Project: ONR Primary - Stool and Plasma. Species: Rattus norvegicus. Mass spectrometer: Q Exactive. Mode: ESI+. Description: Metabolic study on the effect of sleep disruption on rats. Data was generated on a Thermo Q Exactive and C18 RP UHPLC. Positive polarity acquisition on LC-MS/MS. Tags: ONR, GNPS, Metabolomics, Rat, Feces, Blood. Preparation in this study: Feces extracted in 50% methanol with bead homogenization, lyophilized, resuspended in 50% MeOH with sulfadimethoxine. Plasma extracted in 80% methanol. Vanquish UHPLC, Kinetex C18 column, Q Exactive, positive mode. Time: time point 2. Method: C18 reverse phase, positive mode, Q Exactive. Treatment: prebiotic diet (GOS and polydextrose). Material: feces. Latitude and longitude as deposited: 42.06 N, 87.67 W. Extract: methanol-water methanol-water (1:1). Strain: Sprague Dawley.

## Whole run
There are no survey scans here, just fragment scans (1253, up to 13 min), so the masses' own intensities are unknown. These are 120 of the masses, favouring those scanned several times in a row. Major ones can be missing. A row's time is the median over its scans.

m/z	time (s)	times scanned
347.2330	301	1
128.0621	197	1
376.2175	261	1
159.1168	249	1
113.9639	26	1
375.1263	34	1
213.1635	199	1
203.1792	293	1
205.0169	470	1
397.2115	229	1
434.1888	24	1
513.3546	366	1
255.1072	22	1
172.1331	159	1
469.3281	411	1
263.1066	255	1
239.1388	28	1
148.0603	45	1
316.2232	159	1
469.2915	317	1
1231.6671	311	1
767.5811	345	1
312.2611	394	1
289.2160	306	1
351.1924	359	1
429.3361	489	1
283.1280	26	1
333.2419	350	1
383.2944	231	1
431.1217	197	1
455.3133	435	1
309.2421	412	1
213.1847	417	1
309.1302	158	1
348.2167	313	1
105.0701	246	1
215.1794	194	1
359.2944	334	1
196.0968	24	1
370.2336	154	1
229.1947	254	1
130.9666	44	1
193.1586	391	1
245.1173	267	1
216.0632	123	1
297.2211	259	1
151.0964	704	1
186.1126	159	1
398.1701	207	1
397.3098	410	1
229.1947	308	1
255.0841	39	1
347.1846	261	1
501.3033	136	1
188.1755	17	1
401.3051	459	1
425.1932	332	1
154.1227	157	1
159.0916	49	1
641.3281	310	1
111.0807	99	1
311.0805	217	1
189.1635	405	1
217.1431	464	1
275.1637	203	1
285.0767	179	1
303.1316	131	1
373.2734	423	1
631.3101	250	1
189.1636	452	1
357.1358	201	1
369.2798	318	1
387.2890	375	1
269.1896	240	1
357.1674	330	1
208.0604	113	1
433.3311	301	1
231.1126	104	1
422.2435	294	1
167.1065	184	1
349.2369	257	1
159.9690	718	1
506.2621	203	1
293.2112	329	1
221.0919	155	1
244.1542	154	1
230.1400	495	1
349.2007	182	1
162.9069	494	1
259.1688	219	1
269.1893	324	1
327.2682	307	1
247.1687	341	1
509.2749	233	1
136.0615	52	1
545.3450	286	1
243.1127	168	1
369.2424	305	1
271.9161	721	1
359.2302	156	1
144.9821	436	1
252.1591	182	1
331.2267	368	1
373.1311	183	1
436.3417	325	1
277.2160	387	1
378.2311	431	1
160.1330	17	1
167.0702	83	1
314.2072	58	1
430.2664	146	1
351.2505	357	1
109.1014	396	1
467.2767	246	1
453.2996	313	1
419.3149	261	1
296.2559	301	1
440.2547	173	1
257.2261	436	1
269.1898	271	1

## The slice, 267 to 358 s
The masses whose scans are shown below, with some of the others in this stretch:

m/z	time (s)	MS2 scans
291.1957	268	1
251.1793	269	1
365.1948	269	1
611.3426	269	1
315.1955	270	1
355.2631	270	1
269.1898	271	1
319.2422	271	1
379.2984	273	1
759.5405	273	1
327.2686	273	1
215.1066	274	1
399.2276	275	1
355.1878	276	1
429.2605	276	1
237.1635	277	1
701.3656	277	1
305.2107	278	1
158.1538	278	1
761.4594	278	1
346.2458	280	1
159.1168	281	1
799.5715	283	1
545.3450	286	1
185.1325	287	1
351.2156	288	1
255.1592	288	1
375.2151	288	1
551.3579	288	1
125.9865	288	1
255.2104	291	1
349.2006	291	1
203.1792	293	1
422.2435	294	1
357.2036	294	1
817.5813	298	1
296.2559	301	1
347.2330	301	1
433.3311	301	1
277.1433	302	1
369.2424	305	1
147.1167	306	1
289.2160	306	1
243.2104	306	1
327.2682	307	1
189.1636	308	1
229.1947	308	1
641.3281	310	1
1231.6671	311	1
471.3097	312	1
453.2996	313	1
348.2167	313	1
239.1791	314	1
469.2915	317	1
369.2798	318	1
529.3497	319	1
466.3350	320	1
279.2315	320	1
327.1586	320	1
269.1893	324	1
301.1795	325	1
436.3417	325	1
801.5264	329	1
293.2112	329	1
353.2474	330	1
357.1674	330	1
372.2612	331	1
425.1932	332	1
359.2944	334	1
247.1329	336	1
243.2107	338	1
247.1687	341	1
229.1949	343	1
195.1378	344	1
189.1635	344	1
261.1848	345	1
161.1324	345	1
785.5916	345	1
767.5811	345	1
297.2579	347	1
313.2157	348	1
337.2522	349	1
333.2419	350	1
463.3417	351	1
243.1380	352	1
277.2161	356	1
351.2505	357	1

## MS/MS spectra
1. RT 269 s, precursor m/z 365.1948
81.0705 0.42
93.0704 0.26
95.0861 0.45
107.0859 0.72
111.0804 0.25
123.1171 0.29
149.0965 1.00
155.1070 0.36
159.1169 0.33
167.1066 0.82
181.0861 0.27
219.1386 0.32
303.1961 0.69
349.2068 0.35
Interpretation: Small ions: 159.1169 C12H15+, 155.1070 C9H15O2+, 149.0965 C10H13O+, 123.1171 C9H15+, 111.0804 C7H11O+, 107.0859 C8H11+, 95.0861 C7H11+, 93.0704 C7H9+, 81.0705 C6H9+.

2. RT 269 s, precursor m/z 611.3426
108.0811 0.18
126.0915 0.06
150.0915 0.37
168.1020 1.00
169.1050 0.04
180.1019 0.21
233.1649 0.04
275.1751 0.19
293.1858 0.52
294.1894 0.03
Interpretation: Ion formula probably C33H47N4O7+. Confidence 0.85.
Annotated peaks:
m/z 293.1858 C16H25N2O3+
m/z 275.1751 C16H23N2O2+
m/z 180.1019 C10H14NO2+
m/z 168.1020 C9H14NO2+
m/z 150.0915 C9H12NO+
m/z 126.0915 C7H12NO+
m/z 108.0811 C7H10N+

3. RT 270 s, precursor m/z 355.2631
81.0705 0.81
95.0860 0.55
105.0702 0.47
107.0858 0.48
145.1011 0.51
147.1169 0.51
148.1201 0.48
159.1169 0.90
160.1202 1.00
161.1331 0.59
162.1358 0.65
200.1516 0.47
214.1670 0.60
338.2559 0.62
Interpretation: Ion formula probably C24H35O2+. Confidence 0.58.
Annotated peaks:
m/z 161.1331 C12H17+ (loss of C12H18O2)
m/z 159.1169 C12H15+ (loss of C12H20O2)
m/z 147.1169 C11H15+
m/z 145.1011 C11H13+
m/z 107.0858 C8H11+
m/z 105.0702 C8H9+
m/z 95.0860 C7H11+
m/z 81.0705 C6H9+

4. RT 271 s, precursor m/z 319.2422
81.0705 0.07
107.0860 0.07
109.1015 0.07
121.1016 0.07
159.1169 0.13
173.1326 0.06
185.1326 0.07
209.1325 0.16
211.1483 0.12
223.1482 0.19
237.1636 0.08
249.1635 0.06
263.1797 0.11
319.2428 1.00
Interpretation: Ion formula probably C24H31+. A better scan would help confirm this. Confidence 0.73.
Annotated peaks:
m/z 319.2428 C24H31+ (precursor)
m/z 263.1797 C20H23+ (loss of C4H8)
m/z 249.1635 C19H21+ (loss of C5H10)
m/z 237.1636 C18H21+ (loss of C6H10)
m/z 223.1482 C17H19+ (loss of C7H12)
m/z 211.1483 C16H19+ (loss of C8H12)
m/z 209.1325 C16H17+ (loss of C8H14)
m/z 185.1326 C14H17+ (loss of C10H14)
m/z 173.1326 C13H17+ (loss of C11H14)
m/z 159.1169 C12H15+ (loss of C12H16)
m/z 121.1016 C9H13+ (loss of C15H18)
m/z 109.1015 C8H13+
m/z 107.0860 C8H11+
m/z 81.0705 C6H9+

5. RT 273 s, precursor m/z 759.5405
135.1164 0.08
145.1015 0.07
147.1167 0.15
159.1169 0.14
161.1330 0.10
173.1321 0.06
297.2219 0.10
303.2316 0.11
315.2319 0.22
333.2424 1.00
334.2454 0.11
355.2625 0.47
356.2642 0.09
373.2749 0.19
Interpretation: Small ions: 173.1321 C13H17+, 161.1330 C12H17+, 159.1169 C12H15+, 147.1167 C11H15+, 145.1015 C11H13+.

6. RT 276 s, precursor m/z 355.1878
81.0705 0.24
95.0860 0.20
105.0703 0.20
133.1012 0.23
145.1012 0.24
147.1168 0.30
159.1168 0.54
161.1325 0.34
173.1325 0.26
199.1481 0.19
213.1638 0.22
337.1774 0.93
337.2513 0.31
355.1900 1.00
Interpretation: C20H28NaO4+; most likely C20H28O4 as [M+Na]+. No structure assigned. Confidence 0.78.
Annotated peaks:
m/z 355.1900 C20H28NaO4+ (precursor)
m/z 337.1774 C20H26NaO3+ (loss of H2O)
m/z 213.1638 C16H21+ (loss of C4H7NaO4)
m/z 199.1481 C15H19+ (loss of C5H9NaO4)
m/z 173.1325 C13H17+ (loss of C7H11NaO4)
m/z 161.1325 C12H17+ (loss of C8H11NaO4)
m/z 159.1168 C12H15+ (loss of C8H13NaO4)
m/z 147.1168 C11H15+
m/z 145.1012 C11H13+
m/z 133.1012 C10H13+
m/z 105.0703 C8H9+
m/z 95.0860 C7H11+
m/z 81.0705 C6H9+

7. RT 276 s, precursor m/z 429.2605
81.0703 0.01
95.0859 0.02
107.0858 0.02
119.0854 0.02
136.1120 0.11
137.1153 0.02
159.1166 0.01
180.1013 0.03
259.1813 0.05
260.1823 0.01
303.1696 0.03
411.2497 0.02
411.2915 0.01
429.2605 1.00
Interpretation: Ion formula probably C24H38NaO5+. A better scan would help confirm this.

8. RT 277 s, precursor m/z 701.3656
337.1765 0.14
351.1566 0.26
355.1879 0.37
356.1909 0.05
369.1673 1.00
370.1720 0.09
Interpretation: Ion formula probably C40H54NaO9+. Confidence 0.60.
Annotated peaks:
m/z 369.1673 C20H26NaO5+
m/z 355.1879 C20H28NaO4+
m/z 351.1566 C20H24NaO4+

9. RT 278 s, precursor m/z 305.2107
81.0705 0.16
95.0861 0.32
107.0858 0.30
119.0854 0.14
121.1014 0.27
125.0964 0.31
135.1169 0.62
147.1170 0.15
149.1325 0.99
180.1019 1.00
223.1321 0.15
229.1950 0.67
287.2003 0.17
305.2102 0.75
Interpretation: The ion is C19H29O3+. Confidence 1.00.
Annotated peaks:
m/z 305.2102 C19H29O3+ (precursor)
m/z 287.2003 C19H27O2+ (loss of H2O)
m/z 229.1950 C17H25+ (loss of C2H4O3)
m/z 149.1325 C11H17+ (loss of C8H12O3)
m/z 147.1170 C11H15+ (loss of C8H14O3)
m/z 135.1169 C10H15+ (loss of C9H14O3)
m/z 125.0964 C8H13O+ (loss of C11H16O2)
m/z 121.1014 C9H13+ (loss of C10H16O3)
m/z 119.0854 C9H11+ (loss of C10H18O3)
m/z 107.0858 C8H11+ (loss of C11H18O3)
m/z 95.0861 C7H11+
m/z 81.0705 C6H9+

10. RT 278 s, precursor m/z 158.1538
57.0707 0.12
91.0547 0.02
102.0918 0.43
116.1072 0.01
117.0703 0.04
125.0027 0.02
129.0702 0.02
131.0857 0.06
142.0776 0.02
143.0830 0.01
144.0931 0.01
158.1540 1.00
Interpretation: C9H20NO+; most likely C9H19NO as [M+H]+. No structure assigned. A better scan would help confirm this. Confidence 0.79.
Annotated peaks:
m/z 158.1540 C9H20NO+ (precursor)
m/z 102.0918 C5H12NO+ (loss of C4H8)
m/z 57.0707 C4H9+ (loss of C5H11NO)

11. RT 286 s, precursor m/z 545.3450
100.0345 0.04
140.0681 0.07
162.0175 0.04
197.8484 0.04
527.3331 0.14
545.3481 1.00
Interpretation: Ion formula probably C30H50NaO7+.

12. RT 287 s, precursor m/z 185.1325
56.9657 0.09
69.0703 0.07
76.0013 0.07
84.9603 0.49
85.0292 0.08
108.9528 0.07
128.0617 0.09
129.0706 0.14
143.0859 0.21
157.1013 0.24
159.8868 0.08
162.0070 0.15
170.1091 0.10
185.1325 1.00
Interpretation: Ion formula probably C14H17+.

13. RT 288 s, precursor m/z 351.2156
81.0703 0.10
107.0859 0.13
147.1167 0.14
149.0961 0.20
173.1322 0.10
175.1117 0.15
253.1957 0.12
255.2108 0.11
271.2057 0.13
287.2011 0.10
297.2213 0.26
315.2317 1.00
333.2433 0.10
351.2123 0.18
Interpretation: C20H31O5+; most likely C20H30O5 as [M+H]+. No structure assigned.

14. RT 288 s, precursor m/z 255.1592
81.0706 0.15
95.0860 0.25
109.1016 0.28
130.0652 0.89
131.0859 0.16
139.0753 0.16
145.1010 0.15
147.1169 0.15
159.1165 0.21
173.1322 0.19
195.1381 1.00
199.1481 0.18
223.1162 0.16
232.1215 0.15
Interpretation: C14H23O4+; most likely C14H22O4 as [M+H]+. No structure assigned. A better scan would help confirm this. Confidence 0.83.
Annotated peaks:
m/z 195.1381 C12H19O2+ (loss of C2H4O2)
m/z 173.1322 C13H17+
m/z 159.1165 C12H15+
m/z 147.1169 C11H15+ (loss of C3H8O4)
m/z 145.1010 C11H13+
m/z 139.0753 C8H11O2+ (loss of C6H12O2)
m/z 131.0859 C10H11+
m/z 109.1016 C8H13+ (loss of C6H10O4)
m/z 95.0860 C7H11+ (loss of C7H12O4)
m/z 81.0706 C6H9+ (loss of C8H14O4)

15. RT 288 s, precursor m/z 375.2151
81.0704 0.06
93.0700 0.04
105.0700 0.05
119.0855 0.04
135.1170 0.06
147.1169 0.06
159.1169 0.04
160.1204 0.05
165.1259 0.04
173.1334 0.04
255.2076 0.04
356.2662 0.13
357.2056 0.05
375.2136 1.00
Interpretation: C20H32NaO5+; most likely C20H32O5 as [M+Na]+. No structure assigned. A better scan would help confirm this. Confidence 0.82.
Annotated peaks:
m/z 375.2136 C20H32NaO5+ (precursor)
m/z 173.1334 C13H17+
m/z 165.1259 C9H18NaO+
m/z 159.1169 C12H15+
m/z 147.1169 C11H15+
m/z 135.1170 C10H15+
m/z 119.0855 C9H11+
m/z 105.0700 C8H9+
m/z 93.0700 C7H9+
m/z 81.0704 C6H9+
Chance of each structure for C20H32O5 [M+Na]+:
PGK1, CCCCCC(O)C=CC1C(=O)CC(=O)C1CCCCCCC(=O)O: 0.25
PGI2, CCCCCC(O)C=CC1C(O)CC2OC(=CCCCC(=O)O)CC21: 0.18
Prostaglandin H2, CCCCCC(O)C=CC1C2CC(OO2)C1CC=CCCCC(=O)O: 0.06
CCCCCC(O)C(O)C12CC1CC(=O)C2CC=CCCCC(=O)O: 0.03
not listed: 0.48

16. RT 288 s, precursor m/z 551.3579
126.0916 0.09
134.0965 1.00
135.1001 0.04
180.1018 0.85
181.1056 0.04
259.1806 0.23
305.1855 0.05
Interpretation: Small ions: 134.0965 C9H12N+, 126.0916 C7H12NO+.

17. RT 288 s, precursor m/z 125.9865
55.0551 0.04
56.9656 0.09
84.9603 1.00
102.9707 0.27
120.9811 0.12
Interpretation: Likely calcium adduct ion: CaC3H4NO2+. Confidence 0.65.

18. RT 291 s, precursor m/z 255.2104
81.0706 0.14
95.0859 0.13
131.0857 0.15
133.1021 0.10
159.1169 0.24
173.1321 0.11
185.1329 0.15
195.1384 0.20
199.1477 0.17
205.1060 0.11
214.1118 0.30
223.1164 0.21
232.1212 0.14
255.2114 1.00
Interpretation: The ion is C19H27+. A better scan would help confirm this. Confidence 0.96.
Annotated peaks:
m/z 255.2114 C19H27+ (precursor)
m/z 199.1477 C15H19+ (loss of C4H8)
m/z 185.1329 C14H17+ (loss of C5H10)
m/z 173.1321 C13H17+ (loss of C6H10)
m/z 159.1169 C12H15+ (loss of C7H12)
m/z 133.1021 C10H13+ (loss of C9H14)
m/z 131.0857 C10H11+ (loss of C9H16)
m/z 95.0859 C7H11+ (loss of C12H16)
m/z 81.0706 C6H9+ (loss of C13H18)

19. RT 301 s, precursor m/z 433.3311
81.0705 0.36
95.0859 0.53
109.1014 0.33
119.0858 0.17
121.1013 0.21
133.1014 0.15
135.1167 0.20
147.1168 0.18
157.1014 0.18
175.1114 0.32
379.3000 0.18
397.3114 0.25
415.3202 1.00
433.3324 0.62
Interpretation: The ion is C27H45O4+. Confidence 1.00.
Annotated peaks:
m/z 433.3324 C27H45O4+ (precursor)
m/z 415.3202 C27H43O3+ (loss of H2O)
m/z 397.3114 C27H41O2+ (loss of 2 H2O)
m/z 379.3000 C27H39O+ (loss of 3 H2O)
m/z 175.1114 C12H15O+
m/z 157.1014 C12H13+
m/z 147.1168 C11H15+
m/z 135.1167 C10H15+
m/z 133.1014 C10H13+
m/z 121.1013 C9H13+
m/z 119.0858 C9H11+
m/z 109.1014 C8H13+
m/z 95.0859 C7H11+
m/z 81.0705 C6H9+

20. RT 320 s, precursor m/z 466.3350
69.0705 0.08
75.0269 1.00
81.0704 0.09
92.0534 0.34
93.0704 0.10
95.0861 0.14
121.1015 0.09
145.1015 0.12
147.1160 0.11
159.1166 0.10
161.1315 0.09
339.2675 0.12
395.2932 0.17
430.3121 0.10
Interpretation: C27H48NO3S+; most likely C27H47NO3S as [M+H]+. No structure assigned. Confidence 0.97.
Annotated peaks:
m/z 339.2675 C24H35O+
m/z 159.1166 C12H15+
m/z 147.1160 C11H15+
m/z 145.1015 C11H13+
m/z 121.1015 C9H13+
m/z 95.0861 C7H11+
m/z 93.0704 C7H9+
m/z 92.0534 C3H10NS+
m/z 81.0704 C6H9+
m/z 75.0269 C3H7S+
m/z 69.0705 C5H9+
Chance of each structure for C27H47NO3S [M+H]+:
CSCCNC(=O)CCC(C)C1CCC2C3C(O)CC4CC(O)CCC4(C)C3CCC12C: 0.26
CSCCNC(=O)CCC(C)C1CCC2C3CCC4CC(O)CCC4(C)C3CC(O)C12C: 0.12
CSCCNC(=O)CCC(C)C1CCC2C3CC(O)C4CC(O)CCC4(C)C3CCC12C (in silico): 0.10
not listed: 0.52

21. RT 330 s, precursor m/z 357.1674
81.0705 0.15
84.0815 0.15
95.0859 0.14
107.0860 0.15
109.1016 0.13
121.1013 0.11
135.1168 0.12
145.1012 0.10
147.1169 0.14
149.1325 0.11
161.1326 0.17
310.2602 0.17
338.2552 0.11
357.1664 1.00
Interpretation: Small ions: 161.1326 C12H17+, 149.1325 C11H17+, 147.1169 C11H15+, 145.1012 C11H13+, 135.1168 C10H15+, 121.1013 C9H13+, 109.1016 C8H13+, 107.0860 C8H11+, 95.0859 C7H11+.

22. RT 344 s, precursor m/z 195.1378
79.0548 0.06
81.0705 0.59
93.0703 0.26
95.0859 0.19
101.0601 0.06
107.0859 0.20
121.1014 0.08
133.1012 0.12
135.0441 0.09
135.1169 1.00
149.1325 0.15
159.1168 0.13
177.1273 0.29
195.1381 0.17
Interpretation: The ion is C12H19O2+. Confidence 1.00.
Annotated peaks:
m/z 195.1381 C12H19O2+ (precursor)
m/z 177.1273 C12H17O+ (loss of H2O)
m/z 159.1168 C12H15+ (loss of 2 H2O)
m/z 149.1325 C11H17+ (loss of CH2O2)
m/z 135.1169 C10H15+ (loss of C2H4O2)
m/z 133.1012 C10H13+ (loss of C2H6O2)
m/z 121.1014 C9H13+ (loss of C3H6O2)
m/z 107.0859 C8H11+ (loss of C4H8O2)
m/z 101.0601 C5H9O2+ (loss of C7H10)
m/z 95.0859 C7H11+ (loss of C5H8O2)
m/z 93.0703 C7H9+ (loss of C5H10O2)
m/z 81.0705 C6H9+ (loss of C6H10O2)
m/z 79.0548 C6H7+ (loss of C6H12O2)

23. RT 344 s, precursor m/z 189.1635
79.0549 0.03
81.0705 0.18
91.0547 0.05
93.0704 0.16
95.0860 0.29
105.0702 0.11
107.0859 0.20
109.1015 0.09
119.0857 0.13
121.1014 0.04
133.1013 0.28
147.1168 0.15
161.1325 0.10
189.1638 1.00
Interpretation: The ion is C14H21+. Confidence 1.00.
Annotated peaks:
m/z 189.1638 C14H21+ (precursor)
m/z 161.1325 C12H17+ (loss of C2H4)
m/z 147.1168 C11H15+ (loss of C3H6)
m/z 133.1013 C10H13+ (loss of C4H8)
m/z 121.1014 C9H13+ (loss of C5H8)
m/z 119.0857 C9H11+ (loss of C5H10)
m/z 109.1015 C8H13+ (loss of C6H8)
m/z 107.0859 C8H11+ (loss of C6H10)
m/z 105.0702 C8H9+ (loss of C6H12)
m/z 95.0860 C7H11+ (loss of C7H10)
m/z 93.0704 C7H9+ (loss of C7H12)
m/z 91.0547 C7H7+ (loss of C7H14)
m/z 81.0705 C6H9+ (loss of C8H12)
m/z 79.0549 C6H7+ (loss of C8H14)

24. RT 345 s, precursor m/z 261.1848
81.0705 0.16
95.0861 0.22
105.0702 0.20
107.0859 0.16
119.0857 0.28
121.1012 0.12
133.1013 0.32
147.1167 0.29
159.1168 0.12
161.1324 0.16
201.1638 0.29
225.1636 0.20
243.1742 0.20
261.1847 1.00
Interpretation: The ion is C17H25O2+. Possibly formed in the source. Confidence 1.00.
Annotated peaks:
m/z 261.1847 C17H25O2+ (precursor)
m/z 243.1742 C17H23O+ (loss of H2O)
m/z 225.1636 C17H21+ (loss of 2 H2O)
m/z 201.1638 C15H21+ (loss of C2H4O2)
m/z 161.1324 C12H17+ (loss of C5H8O2)
m/z 159.1168 C12H15+ (loss of C5H10O2)
m/z 147.1167 C11H15+ (loss of C6H10O2)
m/z 133.1013 C10H13+ (loss of C7H12O2)
m/z 121.1012 C9H13+ (loss of C8H12O2)
m/z 119.0857 C9H11+ (loss of C8H14O2)
m/z 107.0859 C8H11+ (loss of C9H14O2)
m/z 105.0702 C8H9+ (loss of C9H16O2)
m/z 95.0861 C7H11+ (loss of C10H14O2)
m/z 81.0705 C6H9+ (loss of C11H16O2)

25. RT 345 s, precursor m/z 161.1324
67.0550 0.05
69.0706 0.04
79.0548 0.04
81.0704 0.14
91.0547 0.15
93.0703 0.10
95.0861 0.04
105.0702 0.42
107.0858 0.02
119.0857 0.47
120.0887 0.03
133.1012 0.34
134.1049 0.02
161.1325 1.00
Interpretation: The ion is C12H17+. Possibly formed in the source. Confidence 0.99.
Annotated peaks:
m/z 161.1325 C12H17+ (precursor)
m/z 133.1012 C10H13+ (loss of C2H4)
m/z 119.0857 C9H11+ (loss of C3H6)
m/z 107.0858 C8H11+ (loss of C4H6)
m/z 105.0702 C8H9+ (loss of C4H8)
m/z 95.0861 C7H11+ (loss of C5H6)
m/z 93.0703 C7H9+ (loss of C5H8)
m/z 91.0547 C7H7+ (loss of C5H10)
m/z 81.0704 C6H9+ (loss of C6H8)
m/z 79.0548 C6H7+ (loss of C6H10)
m/z 69.0706 C5H9+ (loss of C7H8)
m/z 67.0550 C5H7+ (loss of C7H10)

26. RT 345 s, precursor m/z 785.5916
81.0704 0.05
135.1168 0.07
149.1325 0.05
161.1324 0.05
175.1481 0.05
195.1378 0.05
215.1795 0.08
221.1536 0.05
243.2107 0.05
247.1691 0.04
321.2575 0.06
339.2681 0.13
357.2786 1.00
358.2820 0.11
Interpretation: The ion is C48H81O8+. Confidence 1.00. Likely class: Steroids and steroid derivatives.
Annotated peaks:
m/z 357.2786 C24H37O2+
m/z 339.2681 C24H35O+
m/z 321.2575 C24H33+
m/z 247.1691 C16H23O2+
m/z 243.2107 C18H27+
m/z 221.1536 C14H21O2+
m/z 215.1795 C16H23+
m/z 195.1378 C12H19O2+
m/z 175.1481 C13H19+
m/z 161.1324 C12H17+
m/z 149.1325 C11H17+
m/z 135.1168 C10H15+
m/z 81.0704 C6H9+

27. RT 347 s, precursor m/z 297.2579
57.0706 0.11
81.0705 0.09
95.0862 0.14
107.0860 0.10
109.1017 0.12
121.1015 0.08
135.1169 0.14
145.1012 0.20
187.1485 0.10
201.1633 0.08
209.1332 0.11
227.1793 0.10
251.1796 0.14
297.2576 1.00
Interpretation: The ion is C22H33+. Confidence 0.94.
Annotated peaks:
m/z 297.2576 C22H33+ (precursor)
m/z 227.1793 C17H23+ (loss of C5H10)
m/z 201.1633 C15H21+ (loss of C7H12)
m/z 187.1485 C14H19+ (loss of C8H14)
m/z 145.1012 C11H13+ (loss of C11H20)
m/z 135.1169 C10H15+ (loss of C12H18)
m/z 121.1015 C9H13+ (loss of C13H20)
m/z 109.1017 C8H13+ (loss of C14H20)
m/z 107.0860 C8H11+ (loss of C14H22)
m/z 95.0862 C7H11+
m/z 81.0705 C6H9+
m/z 57.0706 C4H9+

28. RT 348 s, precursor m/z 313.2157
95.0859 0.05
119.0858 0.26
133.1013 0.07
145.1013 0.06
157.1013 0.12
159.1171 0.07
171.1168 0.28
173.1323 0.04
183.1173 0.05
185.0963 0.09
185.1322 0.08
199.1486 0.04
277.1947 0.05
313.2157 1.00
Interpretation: Ion formula probably C21H29O2+. Confidence 0.81.
Annotated peaks:
m/z 313.2157 C21H29O2+ (precursor)
m/z 277.1947 C21H25+ (loss of 2 H2O)
m/z 199.1486 C15H19+ (loss of C6H10O2)
m/z 185.1322 C14H17+ (loss of C7H12O2)
m/z 185.0963 C13H13O+ (loss of C8H16O)
m/z 183.1173 C14H15+ (loss of C7H14O2)
m/z 173.1323 C13H17+ (loss of C8H12O2)
m/z 171.1168 C13H15+ (loss of C8H14O2)
m/z 159.1171 C12H15+ (loss of C9H14O2)
m/z 157.1013 C12H13+ (loss of C9H16O2)
m/z 145.1013 C11H13+ (loss of C10H16O2)
m/z 133.1013 C10H13+ (loss of C11H16O2)
m/z 119.0858 C9H11+ (loss of C12H18O2)
m/z 95.0859 C7H11+

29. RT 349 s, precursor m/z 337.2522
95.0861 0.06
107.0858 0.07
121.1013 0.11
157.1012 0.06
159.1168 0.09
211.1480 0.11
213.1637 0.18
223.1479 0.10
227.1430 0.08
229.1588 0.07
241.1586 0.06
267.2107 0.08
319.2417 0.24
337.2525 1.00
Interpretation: The ion is C24H33O+. Confidence 0.99.
Annotated peaks:
m/z 337.2525 C24H33O+ (precursor)
m/z 319.2417 C24H31+ (loss of H2O)
m/z 267.2107 C20H27+ (loss of C4H6O)
m/z 241.1586 C17H21O+ (loss of C7H12)
m/z 229.1588 C16H21O+ (loss of C8H12)
m/z 227.1430 C16H19O+ (loss of C8H14)
m/z 223.1479 C17H19+ (loss of C7H14O)
m/z 213.1637 C16H21+ (loss of C8H12O)
m/z 211.1480 C16H19+ (loss of C8H14O)
m/z 159.1168 C12H15+ (loss of C12H18O)
m/z 157.1012 C12H13+ (loss of C12H20O)
m/z 121.1013 C9H13+
m/z 107.0858 C8H11+
m/z 95.0861 C7H11+

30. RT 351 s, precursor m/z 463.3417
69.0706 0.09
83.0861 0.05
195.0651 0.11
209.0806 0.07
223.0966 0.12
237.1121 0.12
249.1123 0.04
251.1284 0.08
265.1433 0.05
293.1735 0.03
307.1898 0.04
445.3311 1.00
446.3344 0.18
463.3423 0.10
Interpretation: Ion formula probably C28H47O5+. Confidence 0.66.
Annotated peaks:
m/z 463.3423 C28H47O5+ (precursor)
m/z 445.3311 C28H45O4+ (loss of H2O)
m/z 307.1898 C18H27O4+ (loss of C10H20O)
m/z 265.1433 C15H21O4+ (loss of C13H26O)
m/z 251.1284 C14H19O4+
m/z 237.1121 C13H17O4+
m/z 223.0966 C12H15O4+
m/z 209.0806 C11H13O4+
m/z 195.0651 C10H11O4+
m/z 83.0861 C6H11+
m/z 69.0706 C5H9+

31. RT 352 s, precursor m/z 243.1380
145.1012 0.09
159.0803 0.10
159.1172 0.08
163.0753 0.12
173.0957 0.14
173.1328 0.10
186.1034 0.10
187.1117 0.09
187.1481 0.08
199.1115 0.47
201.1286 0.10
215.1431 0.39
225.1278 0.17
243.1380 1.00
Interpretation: The ion is C16H19O2+. Confidence 1.00.
Annotated peaks:
m/z 243.1380 C16H19O2+ (precursor)
m/z 225.1278 C16H17O+ (loss of H2O)
m/z 215.1431 C15H19O+ (loss of CO)
m/z 201.1286 C14H17O+ (loss of C2H2O)
m/z 199.1115 C14H15O+ (loss of C2H4O)
m/z 187.1481 C14H19+ (loss of C2O2)
m/z 187.1117 C13H15O+ (loss of C3H4O)
m/z 186.1034 C13H14O+•
m/z 173.1328 C13H17+ (loss of C3H2O2)
m/z 173.0957 C12H13O+ (loss of C4H6O)
m/z 163.0753 C10H11O2+ (loss of C6H8)
m/z 159.1172 C12H15+ (loss of C4H4O2)
m/z 159.0803 C11H11O+ (loss of C5H8O)
m/z 145.1012 C11H13+ (loss of C5H6O2)

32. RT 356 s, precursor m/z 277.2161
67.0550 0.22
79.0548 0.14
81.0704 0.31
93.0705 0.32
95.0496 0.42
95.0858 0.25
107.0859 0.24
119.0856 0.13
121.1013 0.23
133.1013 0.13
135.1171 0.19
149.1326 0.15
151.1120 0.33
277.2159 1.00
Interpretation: The ion is C18H29O2+. Confidence 1.00.
Annotated peaks:
m/z 277.2159 C18H29O2+ (precursor)
m/z 151.1120 C10H15O+ (loss of C8H14O)
m/z 149.1326 C11H17+ (loss of C7H12O2)
m/z 135.1171 C10H15+ (loss of C8H14O2)
m/z 133.1013 C10H13+ (loss of C8H16O2)
m/z 121.1013 C9H13+ (loss of C9H16O2)
m/z 119.0856 C9H11+ (loss of C9H18O2)
m/z 107.0859 C8H11+ (loss of C10H18O2)
m/z 95.0858 C7H11+ (loss of C11H18O2)
m/z 95.0496 C6H7O+ (loss of C12H22O)
m/z 93.0705 C7H9+ (loss of C11H20O2)
m/z 81.0704 C6H9+ (loss of C12H20O2)
m/z 79.0548 C6H7+ (loss of C12H22O2)
m/z 67.0550 C5H7+

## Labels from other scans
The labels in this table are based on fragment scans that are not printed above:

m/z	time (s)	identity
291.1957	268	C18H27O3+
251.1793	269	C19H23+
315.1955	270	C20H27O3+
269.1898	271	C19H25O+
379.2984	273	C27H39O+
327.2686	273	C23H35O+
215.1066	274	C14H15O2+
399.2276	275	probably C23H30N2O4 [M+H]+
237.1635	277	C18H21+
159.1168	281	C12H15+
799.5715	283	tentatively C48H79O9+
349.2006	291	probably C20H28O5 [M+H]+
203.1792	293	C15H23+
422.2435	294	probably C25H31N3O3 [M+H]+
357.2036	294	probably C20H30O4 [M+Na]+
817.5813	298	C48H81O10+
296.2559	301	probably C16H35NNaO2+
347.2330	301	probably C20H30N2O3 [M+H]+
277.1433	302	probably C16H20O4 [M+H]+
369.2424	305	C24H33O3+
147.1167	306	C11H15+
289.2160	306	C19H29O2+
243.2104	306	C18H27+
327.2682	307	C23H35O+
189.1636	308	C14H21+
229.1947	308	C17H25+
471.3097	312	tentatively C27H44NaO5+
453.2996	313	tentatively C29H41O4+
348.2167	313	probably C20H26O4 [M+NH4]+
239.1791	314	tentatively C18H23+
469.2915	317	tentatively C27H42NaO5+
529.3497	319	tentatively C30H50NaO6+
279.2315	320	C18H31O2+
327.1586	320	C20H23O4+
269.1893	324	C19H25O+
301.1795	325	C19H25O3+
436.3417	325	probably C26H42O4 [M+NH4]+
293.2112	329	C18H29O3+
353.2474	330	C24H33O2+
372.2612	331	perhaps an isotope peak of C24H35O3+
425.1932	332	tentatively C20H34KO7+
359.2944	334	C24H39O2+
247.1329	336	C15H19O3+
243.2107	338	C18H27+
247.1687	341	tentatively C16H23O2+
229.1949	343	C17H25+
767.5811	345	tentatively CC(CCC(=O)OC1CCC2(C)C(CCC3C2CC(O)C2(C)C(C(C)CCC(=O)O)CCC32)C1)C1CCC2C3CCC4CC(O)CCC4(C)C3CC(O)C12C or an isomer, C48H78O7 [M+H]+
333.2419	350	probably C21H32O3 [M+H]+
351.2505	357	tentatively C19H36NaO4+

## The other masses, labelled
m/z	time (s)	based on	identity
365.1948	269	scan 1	unlabelled
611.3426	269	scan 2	tentatively C33H47N4O7+
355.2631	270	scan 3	tentatively C24H35O2+
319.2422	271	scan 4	tentatively C24H31+
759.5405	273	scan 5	unlabelled
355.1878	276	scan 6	probably C20H28O4 [M+Na]+
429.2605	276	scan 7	tentatively C24H38NaO5+
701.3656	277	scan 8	tentatively C40H54NaO9+
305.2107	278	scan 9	C19H29O3+
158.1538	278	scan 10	probably C9H19NO [M+H]+
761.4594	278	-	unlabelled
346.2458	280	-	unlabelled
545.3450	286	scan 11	tentatively C30H50NaO7+
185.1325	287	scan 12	tentatively C14H17+
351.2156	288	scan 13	probably C20H30O5 [M+H]+
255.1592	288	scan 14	probably C14H22O4 [M+H]+
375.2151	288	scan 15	probably C20H32O5 [M+Na]+
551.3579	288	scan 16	unlabelled
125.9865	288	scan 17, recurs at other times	probably a calcium adduct ion (perhaps background, or a peak's tail)
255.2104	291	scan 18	probably C19H27+
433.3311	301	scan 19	C27H45O4+
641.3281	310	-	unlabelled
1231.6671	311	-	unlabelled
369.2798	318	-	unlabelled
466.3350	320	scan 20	probably C27H47NO3S [M+H]+
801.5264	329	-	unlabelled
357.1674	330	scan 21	unlabelled
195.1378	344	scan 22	C12H19O2+
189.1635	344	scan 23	C14H21+
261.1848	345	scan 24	C17H25O2+
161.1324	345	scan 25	C12H17+
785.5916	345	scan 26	C48H81O8+
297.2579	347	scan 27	C22H33+
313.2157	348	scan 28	tentatively C21H29O2+
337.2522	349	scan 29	C24H33O+
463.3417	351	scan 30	tentatively C28H47O5+
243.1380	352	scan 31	C16H19O2+
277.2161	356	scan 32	C18H29O2+